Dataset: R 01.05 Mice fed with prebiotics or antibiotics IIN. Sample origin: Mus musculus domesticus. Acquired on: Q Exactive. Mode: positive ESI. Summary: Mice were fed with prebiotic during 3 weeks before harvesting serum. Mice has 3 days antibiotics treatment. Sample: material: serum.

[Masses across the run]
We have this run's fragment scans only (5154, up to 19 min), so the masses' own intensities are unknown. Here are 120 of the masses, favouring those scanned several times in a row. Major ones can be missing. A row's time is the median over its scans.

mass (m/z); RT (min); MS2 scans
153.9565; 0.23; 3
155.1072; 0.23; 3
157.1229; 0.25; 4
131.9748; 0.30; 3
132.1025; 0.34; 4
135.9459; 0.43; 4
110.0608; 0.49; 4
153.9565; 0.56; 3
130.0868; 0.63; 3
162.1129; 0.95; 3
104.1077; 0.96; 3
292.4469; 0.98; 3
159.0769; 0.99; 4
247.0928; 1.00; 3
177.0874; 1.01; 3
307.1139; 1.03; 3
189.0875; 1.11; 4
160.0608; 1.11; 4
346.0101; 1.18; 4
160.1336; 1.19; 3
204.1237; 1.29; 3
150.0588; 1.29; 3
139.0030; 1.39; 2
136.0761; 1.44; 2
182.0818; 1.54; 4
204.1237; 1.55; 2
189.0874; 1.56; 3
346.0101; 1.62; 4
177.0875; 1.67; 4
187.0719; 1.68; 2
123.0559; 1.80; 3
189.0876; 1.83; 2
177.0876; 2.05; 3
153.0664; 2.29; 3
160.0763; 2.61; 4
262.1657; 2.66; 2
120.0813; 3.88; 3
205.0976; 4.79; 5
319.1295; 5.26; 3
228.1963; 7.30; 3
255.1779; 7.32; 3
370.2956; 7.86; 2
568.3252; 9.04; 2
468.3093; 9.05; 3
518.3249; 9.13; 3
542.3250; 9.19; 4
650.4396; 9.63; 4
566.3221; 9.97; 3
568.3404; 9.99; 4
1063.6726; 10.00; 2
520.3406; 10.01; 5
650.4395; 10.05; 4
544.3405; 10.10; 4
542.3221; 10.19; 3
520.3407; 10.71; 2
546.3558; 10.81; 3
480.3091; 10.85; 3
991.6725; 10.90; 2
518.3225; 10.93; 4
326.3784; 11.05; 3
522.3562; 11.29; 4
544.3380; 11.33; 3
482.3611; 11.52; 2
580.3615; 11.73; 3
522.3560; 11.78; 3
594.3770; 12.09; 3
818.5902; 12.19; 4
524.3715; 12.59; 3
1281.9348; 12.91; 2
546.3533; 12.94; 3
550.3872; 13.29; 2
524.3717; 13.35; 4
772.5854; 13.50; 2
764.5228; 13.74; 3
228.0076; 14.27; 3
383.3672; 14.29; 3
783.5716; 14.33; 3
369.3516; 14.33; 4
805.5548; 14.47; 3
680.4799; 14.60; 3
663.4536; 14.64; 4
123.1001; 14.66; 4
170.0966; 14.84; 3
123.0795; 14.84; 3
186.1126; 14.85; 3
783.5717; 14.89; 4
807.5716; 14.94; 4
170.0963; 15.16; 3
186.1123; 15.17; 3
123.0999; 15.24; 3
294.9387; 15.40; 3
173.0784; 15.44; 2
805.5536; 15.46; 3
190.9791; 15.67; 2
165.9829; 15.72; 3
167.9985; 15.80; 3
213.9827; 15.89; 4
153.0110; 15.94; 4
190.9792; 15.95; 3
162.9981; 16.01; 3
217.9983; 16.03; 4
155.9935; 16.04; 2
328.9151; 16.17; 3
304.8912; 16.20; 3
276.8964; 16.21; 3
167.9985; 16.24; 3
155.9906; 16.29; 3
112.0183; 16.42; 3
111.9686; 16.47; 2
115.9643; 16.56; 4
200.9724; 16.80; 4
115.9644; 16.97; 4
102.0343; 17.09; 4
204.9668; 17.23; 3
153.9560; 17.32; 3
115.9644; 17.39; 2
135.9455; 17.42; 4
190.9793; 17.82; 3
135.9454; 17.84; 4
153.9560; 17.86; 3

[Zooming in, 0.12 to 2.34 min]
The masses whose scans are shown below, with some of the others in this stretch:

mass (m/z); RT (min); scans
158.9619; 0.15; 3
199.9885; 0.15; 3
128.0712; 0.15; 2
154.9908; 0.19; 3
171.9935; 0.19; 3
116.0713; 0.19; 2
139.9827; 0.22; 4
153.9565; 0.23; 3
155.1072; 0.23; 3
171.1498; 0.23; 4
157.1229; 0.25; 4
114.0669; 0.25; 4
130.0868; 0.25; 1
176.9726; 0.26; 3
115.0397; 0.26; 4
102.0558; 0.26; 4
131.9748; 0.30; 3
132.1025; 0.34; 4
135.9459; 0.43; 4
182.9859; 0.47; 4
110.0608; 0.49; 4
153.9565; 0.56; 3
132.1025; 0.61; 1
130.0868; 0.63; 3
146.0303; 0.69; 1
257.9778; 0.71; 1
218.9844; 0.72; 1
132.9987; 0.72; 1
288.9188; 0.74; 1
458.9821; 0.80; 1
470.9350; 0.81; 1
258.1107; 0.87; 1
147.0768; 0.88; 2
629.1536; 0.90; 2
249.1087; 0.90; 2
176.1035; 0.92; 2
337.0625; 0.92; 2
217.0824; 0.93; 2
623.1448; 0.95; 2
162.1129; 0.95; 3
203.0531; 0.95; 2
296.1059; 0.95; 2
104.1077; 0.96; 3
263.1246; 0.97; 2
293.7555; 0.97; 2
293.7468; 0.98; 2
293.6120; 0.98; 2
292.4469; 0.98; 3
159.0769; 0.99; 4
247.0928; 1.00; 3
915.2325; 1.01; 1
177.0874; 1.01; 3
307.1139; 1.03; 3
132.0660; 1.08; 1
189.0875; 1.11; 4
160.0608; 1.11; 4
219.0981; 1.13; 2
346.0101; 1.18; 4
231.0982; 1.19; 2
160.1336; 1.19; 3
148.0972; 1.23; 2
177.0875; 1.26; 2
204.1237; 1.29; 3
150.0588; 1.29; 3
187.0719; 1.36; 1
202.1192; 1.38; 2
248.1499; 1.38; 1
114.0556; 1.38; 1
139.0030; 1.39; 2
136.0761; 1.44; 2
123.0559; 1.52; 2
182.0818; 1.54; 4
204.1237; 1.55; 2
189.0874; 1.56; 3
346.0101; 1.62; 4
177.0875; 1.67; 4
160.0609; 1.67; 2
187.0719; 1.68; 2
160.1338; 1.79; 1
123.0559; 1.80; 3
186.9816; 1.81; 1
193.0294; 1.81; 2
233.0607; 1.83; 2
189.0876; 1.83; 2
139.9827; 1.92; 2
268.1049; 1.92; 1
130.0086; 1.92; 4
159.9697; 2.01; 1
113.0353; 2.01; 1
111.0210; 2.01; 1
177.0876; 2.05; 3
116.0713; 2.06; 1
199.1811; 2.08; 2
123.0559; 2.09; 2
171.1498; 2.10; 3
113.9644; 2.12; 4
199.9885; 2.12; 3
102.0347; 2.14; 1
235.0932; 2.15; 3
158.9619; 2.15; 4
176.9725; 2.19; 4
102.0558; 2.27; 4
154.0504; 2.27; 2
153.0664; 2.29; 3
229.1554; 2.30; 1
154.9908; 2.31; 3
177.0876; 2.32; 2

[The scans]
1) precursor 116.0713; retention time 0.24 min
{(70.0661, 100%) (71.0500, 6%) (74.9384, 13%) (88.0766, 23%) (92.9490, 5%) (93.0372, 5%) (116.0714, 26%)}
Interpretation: [M+H]+ of C5H9NO2, probably Proline, O=C(O)C1CCCN1.
Assigned peaks: 70.0661 C4H8N+ pyrrolinium (proline/pyrrolidine immonium); 71.0500 C4H7O+; 88.0766 C4H10NO+; 116.0714 precursor
Candidates for C5H9NO2 [M+H]+, with the chance of each: 0.71 Proline, O=C(O)C1CCCN1; 0.29 something else

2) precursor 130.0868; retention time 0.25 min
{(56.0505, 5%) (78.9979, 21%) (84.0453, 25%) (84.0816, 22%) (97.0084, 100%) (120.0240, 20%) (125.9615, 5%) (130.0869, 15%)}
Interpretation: Composition C6H12NO2+; not identified further. Some main peaks are unassigned, so the spectrum may be mixed.

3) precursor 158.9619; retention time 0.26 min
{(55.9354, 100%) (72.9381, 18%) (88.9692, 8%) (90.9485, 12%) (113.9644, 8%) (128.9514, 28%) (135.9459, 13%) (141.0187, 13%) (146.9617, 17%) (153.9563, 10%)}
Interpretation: Reads as salt cluster ion.

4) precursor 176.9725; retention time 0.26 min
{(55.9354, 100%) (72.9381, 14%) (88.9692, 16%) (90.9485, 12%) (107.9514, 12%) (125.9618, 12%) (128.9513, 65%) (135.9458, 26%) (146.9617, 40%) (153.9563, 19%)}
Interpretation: Reads as inorganic or metal-containing ion.

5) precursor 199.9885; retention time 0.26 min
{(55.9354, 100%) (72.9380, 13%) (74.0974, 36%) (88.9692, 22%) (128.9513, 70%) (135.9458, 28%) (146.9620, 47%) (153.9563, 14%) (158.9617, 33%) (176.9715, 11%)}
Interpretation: Reads as inorganic or metal-containing ion.

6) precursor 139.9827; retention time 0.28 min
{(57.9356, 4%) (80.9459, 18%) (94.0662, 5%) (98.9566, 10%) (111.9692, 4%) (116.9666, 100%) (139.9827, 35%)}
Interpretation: Reads as inorganic or metal-containing ion.

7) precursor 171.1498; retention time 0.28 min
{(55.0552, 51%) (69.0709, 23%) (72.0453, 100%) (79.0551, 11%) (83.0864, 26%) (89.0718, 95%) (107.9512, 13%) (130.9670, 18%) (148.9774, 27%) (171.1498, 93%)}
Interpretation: C9H19N2O+; most likely C9H18N2O as [M+H]+. No structure assigned.
Assigned peaks: 55.0552 C4H7+; 69.0709 C5H9+; 72.0453 C3H6NO+; 79.0551 C6H7+; 83.0864 C6H11+; 89.0718 C3H9N2O+; 171.1498 precursor
Candidates for C9H18N2O [M+H]+, with the chance of each: 0.14 3-Cyclohexyl-1,1-dimethylurea, CN(C)C(=O)NC1CCCCC1; 0.03 N,N,4,4,6-pentamethyl-5,6-dihydro-1,3-oxazin-2-amine, CC1CC(C)(C)N=C(N(C)C)O1; 0.83 something else

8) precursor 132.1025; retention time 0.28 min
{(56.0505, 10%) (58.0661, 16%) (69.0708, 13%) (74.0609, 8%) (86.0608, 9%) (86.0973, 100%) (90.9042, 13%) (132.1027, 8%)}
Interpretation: [M+H]+ of C6H13NO2; a weak lead is Leucine, CC(C)CC(N)C(=O)O or something close to it. Class: Carboxylic acids and derivatives.
Assigned peaks: 56.0505 C3H6N+; 58.0661 C3H8N+; 69.0708 C5H9+; 74.0609 C3H8NO+; 86.0608 C4H8NO+; 86.0973 C5H12N+; 132.1027 precursor

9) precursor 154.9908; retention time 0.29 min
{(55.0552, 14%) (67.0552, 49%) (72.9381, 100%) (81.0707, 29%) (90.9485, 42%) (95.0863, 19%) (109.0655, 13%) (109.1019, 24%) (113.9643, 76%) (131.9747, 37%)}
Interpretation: Probably not a sample metabolite as such: iron adduct ion, FeC4H7N2O+.

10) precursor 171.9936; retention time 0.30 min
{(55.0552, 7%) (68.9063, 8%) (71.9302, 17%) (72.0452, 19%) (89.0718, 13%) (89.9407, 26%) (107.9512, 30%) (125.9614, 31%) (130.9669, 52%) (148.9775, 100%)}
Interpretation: Reads as inorganic or metal-containing ion.

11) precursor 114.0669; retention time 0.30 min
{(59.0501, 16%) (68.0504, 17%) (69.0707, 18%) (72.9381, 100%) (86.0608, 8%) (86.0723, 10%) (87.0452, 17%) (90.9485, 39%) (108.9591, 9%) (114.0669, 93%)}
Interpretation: Best ion formula, uncertain: C4H8N3O+.

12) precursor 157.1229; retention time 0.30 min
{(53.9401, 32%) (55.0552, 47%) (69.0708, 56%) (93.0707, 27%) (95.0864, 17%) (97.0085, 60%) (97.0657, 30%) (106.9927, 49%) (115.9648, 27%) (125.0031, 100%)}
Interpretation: C9H17O2+; most likely C9H16O2 as [M+H]+. No structure assigned. Some main peaks are unassigned, so the spectrum may be mixed.

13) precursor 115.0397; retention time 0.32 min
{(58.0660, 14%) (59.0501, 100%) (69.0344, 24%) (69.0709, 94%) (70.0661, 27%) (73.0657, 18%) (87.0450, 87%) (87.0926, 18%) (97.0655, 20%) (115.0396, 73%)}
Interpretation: Mass differences fit CO to 87.0450, CH2O2 to 69.0344. Small ions: 87.0450 C4H7O2+, 69.0344 C4H5O+, 59.0501 C3H7O+.

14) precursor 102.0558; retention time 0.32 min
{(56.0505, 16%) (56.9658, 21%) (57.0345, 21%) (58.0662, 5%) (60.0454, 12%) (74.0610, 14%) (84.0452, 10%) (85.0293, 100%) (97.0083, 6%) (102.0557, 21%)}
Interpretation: C4H8NO2+; most likely C4H7NO2 as [M+H]+. No structure assigned.
Assigned peaks: 56.0505 C3H6N+; 57.0345 C3H5O+; 58.0662 C3H8N+; 60.0454 C2H6NO+; 74.0610 C3H8NO+; 84.0452 C4H6NO+; 85.0293 C4H5O2+; 102.0557 precursor
Candidates for C4H7NO2 [M+H]+, with the chance of each: 0.27 Acetoacetamide, CC(=O)CC(N)=O; 0.73 something else

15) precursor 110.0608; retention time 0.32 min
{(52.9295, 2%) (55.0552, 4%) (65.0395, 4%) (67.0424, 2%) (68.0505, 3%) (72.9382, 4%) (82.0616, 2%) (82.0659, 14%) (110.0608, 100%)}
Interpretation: C6H8NO+; most likely C6H7NO as [M+H]+. No structure assigned.
Assigned peaks: 55.0552 C4H7+; 65.0395 C5H5+; 68.0505 C4H6N+; 82.0659 C5H8N+; 110.0608 precursor

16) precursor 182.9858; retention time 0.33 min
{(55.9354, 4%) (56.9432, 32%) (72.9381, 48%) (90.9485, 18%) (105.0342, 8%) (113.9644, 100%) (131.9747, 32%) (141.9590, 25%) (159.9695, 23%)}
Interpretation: Reads as inorganic or metal-containing ion.

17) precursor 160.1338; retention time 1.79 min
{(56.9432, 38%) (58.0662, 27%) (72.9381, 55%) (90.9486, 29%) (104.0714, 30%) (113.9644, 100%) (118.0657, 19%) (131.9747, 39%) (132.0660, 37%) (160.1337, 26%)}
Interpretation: Composition C8H18NO2+; not identified further. This scan alone may not settle the call. Some main peaks are unassigned, so the spectrum may be mixed.

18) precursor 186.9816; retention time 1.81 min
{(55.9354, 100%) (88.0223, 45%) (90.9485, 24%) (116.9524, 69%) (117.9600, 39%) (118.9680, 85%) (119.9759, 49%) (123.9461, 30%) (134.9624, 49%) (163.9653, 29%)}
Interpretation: Reads as inorganic or metal-containing ion.

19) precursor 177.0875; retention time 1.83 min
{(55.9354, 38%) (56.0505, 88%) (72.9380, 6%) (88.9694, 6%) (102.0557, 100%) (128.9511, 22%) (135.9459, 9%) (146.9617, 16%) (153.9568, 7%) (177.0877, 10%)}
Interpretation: [M+H]+ of C6H12N2O4, probably Ethylenediaminediacetic acid, O=C(O)CNCCNCC(=O)O. Class: Carboxylic acids and derivatives.
Assigned peaks: 56.0505 C3H6N+; 102.0557 C4H8NO2+ (piece *CCNCC(=O)O); 177.0877 precursor
Candidates for C6H12N2O4 [M+H]+, with the chance of each: 0.70 Ethylenediaminediacetic acid, O=C(O)CNCCNCC(=O)O; 0.05 2-amino-4-(2-aminoacetyl)oxybutanoic acid, NCC(=O)OCCC(N)C(=O)O; 0.25 something else

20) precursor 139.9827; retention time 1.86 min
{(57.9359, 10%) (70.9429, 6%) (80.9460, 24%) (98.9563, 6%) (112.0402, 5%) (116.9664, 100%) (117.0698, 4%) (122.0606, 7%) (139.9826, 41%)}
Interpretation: Reads as inorganic or metal-containing ion.

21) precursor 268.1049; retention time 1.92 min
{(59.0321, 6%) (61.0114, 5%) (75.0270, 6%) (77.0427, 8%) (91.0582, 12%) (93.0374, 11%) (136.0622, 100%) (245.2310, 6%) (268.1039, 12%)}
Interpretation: Likely Adenosine, Nc1ncnc2c1ncn2C1OC(CO)C(O)C1O or a close isomer (C10H13N5O4, [M+H]+).
Assigned peaks: 136.0622 C5H6N5+; 268.1039 precursor
Candidates for C10H13N5O4 [M+H]+, with the chance of each: 0.39 Adenosine, Nc1ncnc2c1ncn2C1OC(CO)C(O)C1O; 0.61 something else

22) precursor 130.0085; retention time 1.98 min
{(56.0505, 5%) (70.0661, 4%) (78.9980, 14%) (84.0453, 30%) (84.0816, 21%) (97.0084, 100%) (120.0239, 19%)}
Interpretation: Probably not a sample metabolite as such: aluminium adduct ion, AlC3H5NO3+.

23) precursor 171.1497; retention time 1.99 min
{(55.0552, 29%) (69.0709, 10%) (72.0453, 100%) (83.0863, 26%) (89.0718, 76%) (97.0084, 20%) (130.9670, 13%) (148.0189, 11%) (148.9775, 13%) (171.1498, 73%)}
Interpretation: C9H19N2O+; most likely C9H18N2O as [M+H]+. No structure assigned.
Assigned peaks: 55.0552 C4H7+; 69.0709 C5H9+; 72.0453 C3H6NO+; 83.0863 C6H11+; 89.0718 C3H9N2O+; 171.1498 precursor
Candidates for C9H18N2O [M+H]+, with the chance of each: 0.37 3-Cyclohexyl-1,1-dimethylurea, CN(C)C(=O)NC1CCCCC1; 0.63 something else

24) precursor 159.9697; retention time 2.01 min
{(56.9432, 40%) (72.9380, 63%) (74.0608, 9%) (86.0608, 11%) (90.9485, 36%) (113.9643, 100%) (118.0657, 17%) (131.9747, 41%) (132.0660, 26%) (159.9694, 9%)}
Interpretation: Reads as inorganic or metal-containing ion.

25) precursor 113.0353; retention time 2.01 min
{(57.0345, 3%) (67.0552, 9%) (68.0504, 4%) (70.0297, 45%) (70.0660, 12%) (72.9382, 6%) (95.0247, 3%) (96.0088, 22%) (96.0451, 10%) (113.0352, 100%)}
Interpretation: [M+H]+ of C4H4N2O2; best candidate, uncertain: Uracil, O=c1cc[nH]c(=O)[nH]1.
Assigned peaks: 57.0345 C3H5O+; 70.0297 C3H4NO+; 95.0247 C4H3N2O+; 96.0088 C4H2NO2+; 113.0352 precursor
Candidates for C4H4N2O2 [M+H]+, with the chance of each: 0.56 Uracil, O=c1cc[nH]c(=O)[nH]1; 0.44 something else

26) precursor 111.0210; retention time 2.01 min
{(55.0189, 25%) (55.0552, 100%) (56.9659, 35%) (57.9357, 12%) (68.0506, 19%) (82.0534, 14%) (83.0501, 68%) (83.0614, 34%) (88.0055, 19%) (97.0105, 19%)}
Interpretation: Small ions: 55.0189 C3H3O+.

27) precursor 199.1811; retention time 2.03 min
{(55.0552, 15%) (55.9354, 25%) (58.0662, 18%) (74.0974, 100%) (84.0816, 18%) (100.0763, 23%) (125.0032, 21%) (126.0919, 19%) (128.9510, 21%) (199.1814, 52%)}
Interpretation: Best ion formula, uncertain: C11H23N2O+.
Assigned peaks: 55.0552 C4H7+; 58.0662 C3H8N+; 74.0974 C4H12N+; 84.0816 C5H10N+; 100.0763 C5H10NO+; 126.0919 C7H12NO+; 199.1814 precursor
Candidates for C11H22N2O [M+H]+, with the chance of each: 0.35 3-cyclohexyl-1,1-diethylurea, CCN(CC)C(=O)NC1CCCCC1; 0.65 something else

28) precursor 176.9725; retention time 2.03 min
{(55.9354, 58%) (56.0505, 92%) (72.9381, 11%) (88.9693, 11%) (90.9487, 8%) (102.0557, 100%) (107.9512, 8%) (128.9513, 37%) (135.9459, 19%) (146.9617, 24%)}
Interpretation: Probably not a sample metabolite as such: iron adduct ion, FeC3H7NO4+. This scan alone may not settle the call.

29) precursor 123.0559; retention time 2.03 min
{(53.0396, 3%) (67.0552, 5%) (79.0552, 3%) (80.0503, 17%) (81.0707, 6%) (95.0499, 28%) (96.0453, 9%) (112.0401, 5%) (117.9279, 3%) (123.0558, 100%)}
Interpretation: C6H7N2O+; most likely C6H6N2O as [M+H]+. No structure assigned.

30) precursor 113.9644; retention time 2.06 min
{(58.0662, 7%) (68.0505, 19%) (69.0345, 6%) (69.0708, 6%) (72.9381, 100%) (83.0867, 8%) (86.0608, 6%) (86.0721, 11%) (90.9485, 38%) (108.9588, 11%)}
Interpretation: Probably not a sample metabolite as such: iron adduct ion, FeC2H4NO+.

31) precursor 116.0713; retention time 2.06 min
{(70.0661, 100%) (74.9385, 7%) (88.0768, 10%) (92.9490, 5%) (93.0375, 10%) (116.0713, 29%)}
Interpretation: [M+H]+ of C5H9NO2, probably Proline, O=C(O)C1CCCN1.
Assigned peaks: 70.0661 C4H8N+ pyrrolinium (proline/pyrrolidine immonium); 88.0768 C4H10NO+; 116.0713 precursor
Candidates for C5H9NO2 [M+H]+, with the chance of each: 0.72 Proline, O=C(O)C1CCCN1; 0.28 something else

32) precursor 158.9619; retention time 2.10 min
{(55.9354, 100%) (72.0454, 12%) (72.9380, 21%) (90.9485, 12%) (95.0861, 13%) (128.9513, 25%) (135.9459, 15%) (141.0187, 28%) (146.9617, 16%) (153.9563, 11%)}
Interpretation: Reads as salt cluster ion.

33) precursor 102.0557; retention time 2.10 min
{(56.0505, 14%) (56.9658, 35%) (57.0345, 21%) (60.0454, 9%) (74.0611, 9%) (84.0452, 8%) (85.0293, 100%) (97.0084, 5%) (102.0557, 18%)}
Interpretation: C4H8NO2+; most likely C4H7NO2 as [M+H]+. No structure assigned.
Assigned peaks: 56.0505 C3H6N+; 57.0345 C3H5O+; 60.0454 C2H6NO+; 74.0611 C3H8NO+; 84.0452 C4H6NO+; 85.0293 C4H5O2+; 102.0557 precursor
Candidates for C4H7NO2 [M+H]+, with the chance of each: 0.27 Acetoacetamide, CC(=O)CC(N)=O; 0.73 something else

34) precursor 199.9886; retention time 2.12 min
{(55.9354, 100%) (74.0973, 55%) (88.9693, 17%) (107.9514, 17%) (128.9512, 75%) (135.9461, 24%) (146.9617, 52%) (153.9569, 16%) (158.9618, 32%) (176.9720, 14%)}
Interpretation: Reads as inorganic or metal-containing ion.

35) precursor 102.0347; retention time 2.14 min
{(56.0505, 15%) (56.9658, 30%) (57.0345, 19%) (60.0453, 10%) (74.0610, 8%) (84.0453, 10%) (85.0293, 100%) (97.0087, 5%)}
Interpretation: No annotation.

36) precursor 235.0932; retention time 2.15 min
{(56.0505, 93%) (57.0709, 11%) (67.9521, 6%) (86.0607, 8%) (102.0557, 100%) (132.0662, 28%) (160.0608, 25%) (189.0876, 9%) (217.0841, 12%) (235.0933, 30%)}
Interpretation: [M+H]+ of C8H14N2O6; best candidate, uncertain: Ethylenediaminetriacetic acid, O=C(O)CNCCN(CC(=O)O)CC(=O)O. Class: Carboxylic acids and derivatives.
Assigned peaks: 56.0505 C3H6N+; 57.0709 C4H9+; 86.0607 C4H8NO+; 102.0557 C4H8NO2+; 132.0662 C5H10NO3+; 160.0608 C6H10NO4+; 189.0876 C7H13N2O4+; 217.0841 C8H13N2O5+; 235.0933 precursor
Candidates for C8H14N2O6 [M+H]+, with the chance of each: 0.70 Ethylenediaminetriacetic acid, O=C(O)CNCCN(CC(=O)O)CC(=O)O; 0.30 something else

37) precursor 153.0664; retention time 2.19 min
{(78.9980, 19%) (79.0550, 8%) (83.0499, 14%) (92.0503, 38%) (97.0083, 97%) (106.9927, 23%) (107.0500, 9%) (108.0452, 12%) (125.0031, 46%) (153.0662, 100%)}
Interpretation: Composition C7H9N2O2+; not identified further. This scan alone may not settle the call. Some main peaks are unassigned, so the spectrum may be mixed.

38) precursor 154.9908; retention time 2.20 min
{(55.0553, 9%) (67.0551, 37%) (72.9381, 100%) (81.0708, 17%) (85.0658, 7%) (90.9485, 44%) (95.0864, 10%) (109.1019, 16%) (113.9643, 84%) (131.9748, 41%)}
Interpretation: Probably not a sample metabolite as such: iron adduct ion, FeC4H7N2O+.

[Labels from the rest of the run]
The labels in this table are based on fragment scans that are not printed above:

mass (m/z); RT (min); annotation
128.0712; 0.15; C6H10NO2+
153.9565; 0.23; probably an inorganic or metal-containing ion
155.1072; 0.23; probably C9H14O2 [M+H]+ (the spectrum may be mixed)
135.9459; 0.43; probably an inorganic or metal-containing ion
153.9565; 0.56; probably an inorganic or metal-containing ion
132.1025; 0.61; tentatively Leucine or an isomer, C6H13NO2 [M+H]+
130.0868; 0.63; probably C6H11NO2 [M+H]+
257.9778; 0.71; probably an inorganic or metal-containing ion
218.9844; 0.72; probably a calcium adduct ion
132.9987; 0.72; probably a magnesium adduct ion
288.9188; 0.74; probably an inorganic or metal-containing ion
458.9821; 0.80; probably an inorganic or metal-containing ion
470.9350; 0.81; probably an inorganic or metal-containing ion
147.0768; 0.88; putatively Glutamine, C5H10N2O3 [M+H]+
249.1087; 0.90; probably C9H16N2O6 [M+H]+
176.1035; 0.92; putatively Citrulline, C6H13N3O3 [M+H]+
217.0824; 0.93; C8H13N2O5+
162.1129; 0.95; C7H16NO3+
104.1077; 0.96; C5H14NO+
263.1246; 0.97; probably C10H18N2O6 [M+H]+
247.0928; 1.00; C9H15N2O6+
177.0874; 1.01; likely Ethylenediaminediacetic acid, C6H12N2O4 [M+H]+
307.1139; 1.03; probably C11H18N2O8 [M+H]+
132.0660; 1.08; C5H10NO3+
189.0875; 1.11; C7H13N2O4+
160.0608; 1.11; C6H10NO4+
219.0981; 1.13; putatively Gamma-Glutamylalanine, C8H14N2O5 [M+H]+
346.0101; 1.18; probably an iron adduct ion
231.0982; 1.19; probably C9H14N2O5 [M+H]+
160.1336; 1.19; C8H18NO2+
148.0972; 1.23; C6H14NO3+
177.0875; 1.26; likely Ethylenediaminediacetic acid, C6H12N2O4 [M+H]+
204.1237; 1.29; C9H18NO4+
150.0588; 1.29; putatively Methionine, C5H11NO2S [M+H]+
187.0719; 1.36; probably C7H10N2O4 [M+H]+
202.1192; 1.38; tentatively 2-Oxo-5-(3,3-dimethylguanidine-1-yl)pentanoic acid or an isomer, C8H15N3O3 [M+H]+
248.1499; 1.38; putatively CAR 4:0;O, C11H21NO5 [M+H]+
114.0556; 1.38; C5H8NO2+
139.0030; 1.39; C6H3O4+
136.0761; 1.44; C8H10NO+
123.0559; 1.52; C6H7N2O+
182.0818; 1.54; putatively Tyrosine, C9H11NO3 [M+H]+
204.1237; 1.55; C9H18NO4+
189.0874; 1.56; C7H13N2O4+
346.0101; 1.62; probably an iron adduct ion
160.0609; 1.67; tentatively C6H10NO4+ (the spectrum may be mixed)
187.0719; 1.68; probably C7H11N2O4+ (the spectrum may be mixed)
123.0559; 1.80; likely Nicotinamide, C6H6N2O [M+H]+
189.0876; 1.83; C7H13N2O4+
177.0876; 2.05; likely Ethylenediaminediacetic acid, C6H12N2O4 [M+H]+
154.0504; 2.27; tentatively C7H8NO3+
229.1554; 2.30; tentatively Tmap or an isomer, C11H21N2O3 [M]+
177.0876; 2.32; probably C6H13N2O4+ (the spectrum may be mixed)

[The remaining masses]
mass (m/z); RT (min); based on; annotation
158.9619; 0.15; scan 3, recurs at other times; probably a salt cluster ion (perhaps background, or a peak's tail)
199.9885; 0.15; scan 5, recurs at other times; probably an inorganic or metal-containing ion (perhaps background, or a peak's tail)
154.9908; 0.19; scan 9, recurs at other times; probably an iron adduct ion (perhaps background, or a peak's tail)
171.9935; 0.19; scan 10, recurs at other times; probably an inorganic or metal-containing ion (perhaps background, or a peak's tail)
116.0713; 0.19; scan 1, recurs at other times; likely Proline, C5H9NO2 [M+H]+ (perhaps background, or a peak's tail)
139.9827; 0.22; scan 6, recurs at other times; probably an inorganic or metal-containing ion (perhaps background, or a peak's tail)
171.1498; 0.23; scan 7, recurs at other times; probably C9H18N2O [M+H]+ (perhaps background, or a peak's tail)
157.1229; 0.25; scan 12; probably C9H16O2 [M+H]+ (the spectrum may be mixed)
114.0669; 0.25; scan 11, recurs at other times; tentatively C4H8N3O+ (perhaps background, or a peak's tail)
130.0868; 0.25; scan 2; probably C6H12NO2+ (the spectrum may be mixed)
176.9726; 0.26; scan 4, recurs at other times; probably an inorganic or metal-containing ion (perhaps background, or a peak's tail)
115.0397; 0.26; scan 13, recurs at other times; not assigned (perhaps background, or a peak's tail)
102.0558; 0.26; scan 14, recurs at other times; probably C4H7NO2 [M+H]+ (perhaps background, or a peak's tail)
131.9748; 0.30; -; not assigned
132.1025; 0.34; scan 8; tentatively Leucine or an isomer, C6H13NO2 [M+H]+
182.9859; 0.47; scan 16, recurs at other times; probably an inorganic or metal-containing ion (perhaps background, or a peak's tail)
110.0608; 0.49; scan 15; probably C6H7NO [M+H]+
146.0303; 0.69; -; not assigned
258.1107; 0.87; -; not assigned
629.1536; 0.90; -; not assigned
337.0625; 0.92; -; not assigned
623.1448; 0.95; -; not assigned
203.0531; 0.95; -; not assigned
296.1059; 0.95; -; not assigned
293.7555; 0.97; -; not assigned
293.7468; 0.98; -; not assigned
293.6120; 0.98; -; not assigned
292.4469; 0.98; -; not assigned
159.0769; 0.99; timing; probably [M+H-NH3]+ of the molecule that gives 176.1035 (putatively Citrulline)
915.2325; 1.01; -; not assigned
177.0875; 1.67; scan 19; likely Ethylenediaminediacetic acid, C6H12N2O4 [M+H]+
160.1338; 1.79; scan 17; probably C8H18NO2+ (the spectrum may be mixed)
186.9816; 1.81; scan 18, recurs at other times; probably an inorganic or metal-containing ion (perhaps background, or a peak's tail)
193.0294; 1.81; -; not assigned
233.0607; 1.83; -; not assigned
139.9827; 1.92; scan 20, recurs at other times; probably an inorganic or metal-containing ion (perhaps background, or a peak's tail)
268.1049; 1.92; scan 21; likely Adenosine or an isomer, C10H13N5O4 [M+H]+
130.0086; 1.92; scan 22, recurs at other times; probably an aluminium adduct ion (perhaps background, or a peak's tail)
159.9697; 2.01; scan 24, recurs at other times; probably an inorganic or metal-containing ion (perhaps background, or a peak's tail)
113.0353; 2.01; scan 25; tentatively Uracil, C4H4N2O2 [M+H]+
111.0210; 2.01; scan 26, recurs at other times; not assigned (perhaps background, or a peak's tail)
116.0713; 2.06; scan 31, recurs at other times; likely Proline, C5H9NO2 [M+H]+ (perhaps background, or a peak's tail)
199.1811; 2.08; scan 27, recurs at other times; tentatively C11H23N2O+ (perhaps background, or a peak's tail)
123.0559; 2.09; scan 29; probably C6H6N2O [M+H]+
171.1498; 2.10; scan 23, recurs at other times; probably C9H18N2O [M+H]+ (perhaps background, or a peak's tail)
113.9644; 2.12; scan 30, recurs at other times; probably an iron adduct ion (perhaps background, or a peak's tail)
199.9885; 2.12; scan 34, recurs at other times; probably an inorganic or metal-containing ion (perhaps background, or a peak's tail)
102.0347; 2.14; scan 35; not assigned
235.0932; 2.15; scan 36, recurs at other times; tentatively Ethylenediaminetriacetic acid, C8H14N2O6 [M+H]+ (perhaps background, or a peak's tail)
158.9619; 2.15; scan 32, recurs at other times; probably a salt cluster ion (perhaps background, or a peak's tail)
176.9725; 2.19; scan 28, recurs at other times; probably an iron adduct ion (perhaps background, or a peak's tail)
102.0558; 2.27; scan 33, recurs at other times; probably C4H7NO2 [M+H]+ (perhaps background, or a peak's tail)
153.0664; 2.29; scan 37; probably C7H9N2O2+ (the spectrum may be mixed)
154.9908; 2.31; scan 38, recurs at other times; probably an iron adduct ion (perhaps background, or a peak's tail)

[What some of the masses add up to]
- At 0.92 min, 2 masses probably come from one molecule, putatively Citrulline (C6H13N3O3): 176.1035 [M+H]+ and 159.0769 [M+H-NH3]+.